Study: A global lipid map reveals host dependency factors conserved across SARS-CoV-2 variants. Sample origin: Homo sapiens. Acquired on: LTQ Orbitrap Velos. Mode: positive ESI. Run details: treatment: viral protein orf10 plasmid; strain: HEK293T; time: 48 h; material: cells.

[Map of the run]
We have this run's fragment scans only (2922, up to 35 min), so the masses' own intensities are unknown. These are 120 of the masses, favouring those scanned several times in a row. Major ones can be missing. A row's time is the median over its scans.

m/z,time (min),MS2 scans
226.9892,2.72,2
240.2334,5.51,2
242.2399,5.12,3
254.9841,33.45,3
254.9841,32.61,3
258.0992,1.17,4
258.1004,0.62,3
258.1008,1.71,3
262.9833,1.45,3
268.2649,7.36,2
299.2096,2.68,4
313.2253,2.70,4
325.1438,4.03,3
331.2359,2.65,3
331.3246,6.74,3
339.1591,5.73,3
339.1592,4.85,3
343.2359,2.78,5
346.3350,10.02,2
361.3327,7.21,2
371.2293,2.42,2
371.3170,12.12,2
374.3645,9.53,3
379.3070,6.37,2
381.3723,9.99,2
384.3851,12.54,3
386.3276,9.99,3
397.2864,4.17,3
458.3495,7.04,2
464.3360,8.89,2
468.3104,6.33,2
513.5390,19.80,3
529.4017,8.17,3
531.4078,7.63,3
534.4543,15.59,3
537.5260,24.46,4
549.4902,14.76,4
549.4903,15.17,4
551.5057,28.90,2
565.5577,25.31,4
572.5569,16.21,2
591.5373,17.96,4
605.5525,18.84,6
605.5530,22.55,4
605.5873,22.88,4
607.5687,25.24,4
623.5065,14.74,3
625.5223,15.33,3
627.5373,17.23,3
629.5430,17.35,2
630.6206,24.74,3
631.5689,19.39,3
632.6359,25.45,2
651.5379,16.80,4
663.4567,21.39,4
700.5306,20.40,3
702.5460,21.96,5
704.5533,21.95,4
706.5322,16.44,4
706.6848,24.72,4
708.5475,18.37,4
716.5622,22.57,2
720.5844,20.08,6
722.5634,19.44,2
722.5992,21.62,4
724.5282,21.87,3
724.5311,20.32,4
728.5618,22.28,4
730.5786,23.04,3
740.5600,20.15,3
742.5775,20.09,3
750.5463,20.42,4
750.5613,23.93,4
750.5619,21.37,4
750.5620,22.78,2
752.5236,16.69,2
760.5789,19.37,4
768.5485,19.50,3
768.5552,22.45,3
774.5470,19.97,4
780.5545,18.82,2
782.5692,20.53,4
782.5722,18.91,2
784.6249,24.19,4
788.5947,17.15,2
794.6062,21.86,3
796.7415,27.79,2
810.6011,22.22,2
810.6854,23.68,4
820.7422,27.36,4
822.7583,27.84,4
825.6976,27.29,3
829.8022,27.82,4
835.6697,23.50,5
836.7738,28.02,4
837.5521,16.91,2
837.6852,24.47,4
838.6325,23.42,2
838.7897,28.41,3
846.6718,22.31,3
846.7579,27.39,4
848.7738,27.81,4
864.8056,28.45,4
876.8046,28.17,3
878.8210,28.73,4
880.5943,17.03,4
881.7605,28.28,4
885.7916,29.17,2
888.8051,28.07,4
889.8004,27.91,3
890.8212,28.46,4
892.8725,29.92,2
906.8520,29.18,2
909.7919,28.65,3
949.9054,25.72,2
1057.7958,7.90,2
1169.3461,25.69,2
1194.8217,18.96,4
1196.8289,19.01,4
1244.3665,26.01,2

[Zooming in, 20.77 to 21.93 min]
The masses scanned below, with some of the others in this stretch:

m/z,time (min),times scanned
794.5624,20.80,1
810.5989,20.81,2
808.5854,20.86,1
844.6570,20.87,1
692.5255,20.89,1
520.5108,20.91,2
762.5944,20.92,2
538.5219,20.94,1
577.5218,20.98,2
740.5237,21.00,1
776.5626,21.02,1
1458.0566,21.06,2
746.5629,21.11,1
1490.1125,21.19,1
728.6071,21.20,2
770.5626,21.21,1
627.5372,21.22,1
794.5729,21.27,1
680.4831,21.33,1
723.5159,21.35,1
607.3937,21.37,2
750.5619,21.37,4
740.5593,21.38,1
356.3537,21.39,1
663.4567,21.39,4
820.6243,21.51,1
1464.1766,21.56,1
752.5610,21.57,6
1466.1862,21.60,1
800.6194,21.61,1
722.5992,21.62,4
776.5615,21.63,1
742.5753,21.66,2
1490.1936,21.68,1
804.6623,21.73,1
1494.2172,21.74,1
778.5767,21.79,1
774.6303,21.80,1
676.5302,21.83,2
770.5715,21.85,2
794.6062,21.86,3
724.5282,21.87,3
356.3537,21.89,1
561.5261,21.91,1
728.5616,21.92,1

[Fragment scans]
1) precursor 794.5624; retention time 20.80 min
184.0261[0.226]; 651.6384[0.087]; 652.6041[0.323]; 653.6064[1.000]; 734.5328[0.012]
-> Best ion formula, uncertain: C45H79NO8P+. What was isolated is the M+2 isotope of that ion.

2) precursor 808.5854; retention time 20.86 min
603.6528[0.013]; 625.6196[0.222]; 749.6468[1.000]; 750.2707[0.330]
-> Best ion formula, uncertain: C44H84NNaO8P+. This scan alone may not settle the call. Much of the strong signal is not assigned to this ion.

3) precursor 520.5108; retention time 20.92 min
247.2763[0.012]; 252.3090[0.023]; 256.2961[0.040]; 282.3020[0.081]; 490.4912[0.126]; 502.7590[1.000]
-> The ion is C34H66NO2+. This scan alone may not settle the call. Much of the strong signal is not assigned to this ion.

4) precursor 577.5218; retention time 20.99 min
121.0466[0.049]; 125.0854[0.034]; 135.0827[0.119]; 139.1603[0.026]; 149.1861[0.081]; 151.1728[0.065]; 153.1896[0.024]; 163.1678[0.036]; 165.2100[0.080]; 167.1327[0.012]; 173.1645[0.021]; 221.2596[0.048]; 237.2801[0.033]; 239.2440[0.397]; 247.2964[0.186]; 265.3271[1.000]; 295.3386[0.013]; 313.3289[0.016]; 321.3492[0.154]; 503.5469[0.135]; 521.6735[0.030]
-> Best ion formula, uncertain: C37H69O4+. This scan alone may not settle the call. Much of the strong signal is not assigned to this ion.

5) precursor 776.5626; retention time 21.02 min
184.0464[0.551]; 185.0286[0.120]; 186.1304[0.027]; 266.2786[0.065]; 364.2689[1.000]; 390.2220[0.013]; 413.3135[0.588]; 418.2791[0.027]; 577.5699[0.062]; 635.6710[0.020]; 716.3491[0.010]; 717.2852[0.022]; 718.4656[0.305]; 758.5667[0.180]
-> Best ion formula, uncertain: C45H79NO7P+. This scan alone may not settle the call.

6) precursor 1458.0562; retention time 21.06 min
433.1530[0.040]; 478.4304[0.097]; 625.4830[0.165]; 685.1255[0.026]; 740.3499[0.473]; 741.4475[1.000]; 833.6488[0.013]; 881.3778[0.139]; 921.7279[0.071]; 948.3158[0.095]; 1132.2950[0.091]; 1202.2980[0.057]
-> Best ion formula, uncertain: C78H152N2NaO16P2+. Another ion of the same compound would help confirm this. Much of the strong signal is not assigned to this ion.

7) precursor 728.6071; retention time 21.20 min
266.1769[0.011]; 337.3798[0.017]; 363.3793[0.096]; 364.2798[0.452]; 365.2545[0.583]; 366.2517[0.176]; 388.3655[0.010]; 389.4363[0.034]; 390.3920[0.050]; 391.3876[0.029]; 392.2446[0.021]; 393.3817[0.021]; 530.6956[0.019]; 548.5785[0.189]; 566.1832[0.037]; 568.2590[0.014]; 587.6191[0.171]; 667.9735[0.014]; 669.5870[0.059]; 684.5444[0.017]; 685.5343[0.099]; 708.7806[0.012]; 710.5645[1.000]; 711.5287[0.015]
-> Best ion formula, uncertain: C42H82NO8+. This scan alone may not settle the call.

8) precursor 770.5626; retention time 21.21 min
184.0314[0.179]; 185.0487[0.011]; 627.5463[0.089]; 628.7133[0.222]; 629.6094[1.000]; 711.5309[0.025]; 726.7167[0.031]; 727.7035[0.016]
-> Best ion formula, uncertain: C43H79NO8P+. What was isolated is the M+2 isotope of that ion.

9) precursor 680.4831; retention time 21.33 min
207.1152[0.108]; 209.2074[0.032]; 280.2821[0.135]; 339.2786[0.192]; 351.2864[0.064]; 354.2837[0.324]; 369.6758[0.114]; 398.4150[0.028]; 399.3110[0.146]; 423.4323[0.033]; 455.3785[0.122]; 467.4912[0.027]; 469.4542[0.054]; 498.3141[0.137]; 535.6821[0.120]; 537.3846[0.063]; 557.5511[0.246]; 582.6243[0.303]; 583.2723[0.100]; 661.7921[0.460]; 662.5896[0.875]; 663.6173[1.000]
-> The ion is C42H67NO4P+. Another ion of the same compound would help confirm this. Much of the strong signal is not assigned to this ion.

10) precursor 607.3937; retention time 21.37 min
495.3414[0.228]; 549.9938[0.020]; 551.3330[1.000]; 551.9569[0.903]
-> Best ion formula, uncertain: C38H56O4P+. This scan alone may not settle the call.

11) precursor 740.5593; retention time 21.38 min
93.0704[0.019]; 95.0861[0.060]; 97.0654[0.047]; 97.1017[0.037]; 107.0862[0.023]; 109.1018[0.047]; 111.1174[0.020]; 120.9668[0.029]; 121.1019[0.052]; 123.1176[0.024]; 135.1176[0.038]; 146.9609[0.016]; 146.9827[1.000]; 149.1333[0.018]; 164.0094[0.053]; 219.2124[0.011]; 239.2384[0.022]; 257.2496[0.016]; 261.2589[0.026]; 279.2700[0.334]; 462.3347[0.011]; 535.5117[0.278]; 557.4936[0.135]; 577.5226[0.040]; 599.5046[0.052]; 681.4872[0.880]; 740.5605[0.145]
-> C40H80NNaO7P+; most likely C40H80NO7P as [M+Na]+. No structure assigned. Class: Glycerophospholipids.
Fragment ions:
  740.5605 C40H80NNaO7P+ (precursor)
  681.4872 C37H71NaO7P+ loss of C3H9N
  577.5226 C37H69O4+
  535.5117 C35H67O3+
  279.2700 C19H35O+
  164.0094 C2H8NNaO4P+
  146.9827 C2H5NaO4P+
  121.1019 C9H13+
  109.1018 C8H13+
  97.0654 C6H9O+
  95.0861 C7H11+

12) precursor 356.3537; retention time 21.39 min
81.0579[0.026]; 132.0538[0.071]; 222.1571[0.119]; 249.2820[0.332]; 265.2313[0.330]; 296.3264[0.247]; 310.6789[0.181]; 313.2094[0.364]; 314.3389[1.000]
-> Best ion formula, uncertain: C22H46NO2+. Much of the strong signal is not assigned to this ion.

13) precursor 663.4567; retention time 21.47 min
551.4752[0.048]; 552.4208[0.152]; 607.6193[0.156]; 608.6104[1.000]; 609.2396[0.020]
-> The ion is C42H64O4P+. This scan alone may not settle the call. Much of the strong signal is not assigned to this ion.

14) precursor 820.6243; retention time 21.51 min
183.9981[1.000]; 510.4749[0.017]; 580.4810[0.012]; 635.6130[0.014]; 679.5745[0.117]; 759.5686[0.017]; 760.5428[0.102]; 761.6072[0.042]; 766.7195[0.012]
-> Best ion formula, uncertain: C48H87NO7P+. This scan alone may not settle the call. Much of the strong signal is not assigned to this ion.

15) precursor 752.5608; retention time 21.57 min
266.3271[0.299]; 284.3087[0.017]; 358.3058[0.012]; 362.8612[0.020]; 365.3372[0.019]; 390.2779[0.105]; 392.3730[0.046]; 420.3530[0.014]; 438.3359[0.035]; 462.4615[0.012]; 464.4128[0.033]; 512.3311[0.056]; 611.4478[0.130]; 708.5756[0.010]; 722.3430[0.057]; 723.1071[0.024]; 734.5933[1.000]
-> Best ion formula, uncertain: C43H79NO7P+. This scan alone may not settle the call. Much of the strong signal is not assigned to this ion.

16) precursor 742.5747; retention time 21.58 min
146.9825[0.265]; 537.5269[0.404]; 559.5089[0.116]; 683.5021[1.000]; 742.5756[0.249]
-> C40H82NNaO7P+; most likely C40H82NO7P as [M+Na]+. No structure assigned. Class: Glycerophospholipids.
Fragment ions:
  742.5756 C40H82NNaO7P+ (precursor)
  683.5021 C37H73NaO7P+ loss of C3H9N
  559.5089 C35H68NaO3+
  537.5269 C35H69O3+
  146.9825 C2H5NaO4P+

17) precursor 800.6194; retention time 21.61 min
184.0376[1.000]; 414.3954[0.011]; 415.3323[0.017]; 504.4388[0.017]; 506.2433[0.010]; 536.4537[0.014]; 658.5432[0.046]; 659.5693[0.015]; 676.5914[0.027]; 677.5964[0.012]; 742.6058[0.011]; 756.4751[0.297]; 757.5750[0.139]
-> C45H87NO8P+; most likely C45H86NO8P as [M+H]+. No structure assigned. Class: Glycerophospholipids.
Fragment ions:
  184.0376 C4H11NO5P+

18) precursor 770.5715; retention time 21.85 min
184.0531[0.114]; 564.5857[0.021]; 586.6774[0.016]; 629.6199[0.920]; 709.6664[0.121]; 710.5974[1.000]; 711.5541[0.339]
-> Best ion formula, uncertain: C43H81NO8P+. This scan alone may not settle the call.

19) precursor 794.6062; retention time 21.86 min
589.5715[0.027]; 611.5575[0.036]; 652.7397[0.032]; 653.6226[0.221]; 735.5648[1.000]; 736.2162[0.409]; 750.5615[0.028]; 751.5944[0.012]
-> The ion is C44H86NNaO7P+. This scan alone may not settle the call.

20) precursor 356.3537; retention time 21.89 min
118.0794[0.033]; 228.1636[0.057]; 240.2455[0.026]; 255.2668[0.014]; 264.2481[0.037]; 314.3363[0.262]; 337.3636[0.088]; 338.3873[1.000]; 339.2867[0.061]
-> Best ion formula, uncertain: C22H46NO2+. Much of the strong signal is not assigned to this ion.

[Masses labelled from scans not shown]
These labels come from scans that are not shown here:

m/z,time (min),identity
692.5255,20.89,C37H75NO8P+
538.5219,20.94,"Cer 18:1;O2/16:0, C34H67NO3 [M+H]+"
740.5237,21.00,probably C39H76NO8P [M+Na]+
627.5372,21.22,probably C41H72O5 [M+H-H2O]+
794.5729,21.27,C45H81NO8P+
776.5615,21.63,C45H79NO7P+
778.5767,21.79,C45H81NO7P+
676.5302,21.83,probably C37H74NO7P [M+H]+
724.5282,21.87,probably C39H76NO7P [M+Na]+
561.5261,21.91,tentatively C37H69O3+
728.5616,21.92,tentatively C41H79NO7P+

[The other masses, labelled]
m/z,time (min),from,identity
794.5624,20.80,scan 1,perhaps an isotope peak of C45H79NO8P+
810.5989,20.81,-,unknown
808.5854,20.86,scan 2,tentatively C44H84NNaO8P+ (the spectrum may be mixed)
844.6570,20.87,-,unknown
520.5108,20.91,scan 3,probably C34H66NO2+ (the spectrum may be mixed)
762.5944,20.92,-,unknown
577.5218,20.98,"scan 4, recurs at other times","tentatively C37H69O4+ (the spectrum may be mixed) (perhaps background, or a peak's tail)"
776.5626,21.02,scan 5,tentatively C45H79NO7P+
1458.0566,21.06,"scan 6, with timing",probably [2M+Na]+ of the molecule that gives 740.5237 (C39H76NO8P)
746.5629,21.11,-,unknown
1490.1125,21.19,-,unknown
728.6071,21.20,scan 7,tentatively C42H82NO8+
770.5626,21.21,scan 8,perhaps an isotope peak of C43H79NO8P+
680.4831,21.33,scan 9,probably C42H67NO4P+ (the spectrum may be mixed)
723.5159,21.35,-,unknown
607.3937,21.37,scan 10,tentatively C38H56O4P+
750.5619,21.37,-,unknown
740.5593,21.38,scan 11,probably C40H80NO7P [M+Na]+
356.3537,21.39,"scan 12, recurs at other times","tentatively C22H46NO2+ (the spectrum may be mixed) (perhaps background, or a peak's tail)"
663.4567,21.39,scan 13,probably C42H64O4P+ (the spectrum may be mixed)
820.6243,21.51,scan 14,tentatively C48H87NO7P+ (the spectrum may be mixed)
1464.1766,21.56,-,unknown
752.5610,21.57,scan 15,tentatively C43H79NO7P+ (the spectrum may be mixed)
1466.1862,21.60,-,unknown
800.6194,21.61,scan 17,probably C45H86NO8P [M+H]+
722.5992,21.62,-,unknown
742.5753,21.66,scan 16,probably C40H82NO7P [M+Na]+
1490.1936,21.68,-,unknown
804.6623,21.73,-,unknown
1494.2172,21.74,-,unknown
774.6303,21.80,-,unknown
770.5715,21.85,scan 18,tentatively C43H81NO8P+
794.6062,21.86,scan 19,probably C44H86NNaO7P+
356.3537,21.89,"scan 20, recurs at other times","tentatively C22H46NO2+ (the spectrum may be mixed) (perhaps background, or a peak's tail)"

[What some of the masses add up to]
- At 21.00 min, 2 masses probably come from one molecule, C39H76NO8P: 740.5237 [M+Na]+ and 1458.0566 [2M+Na]+.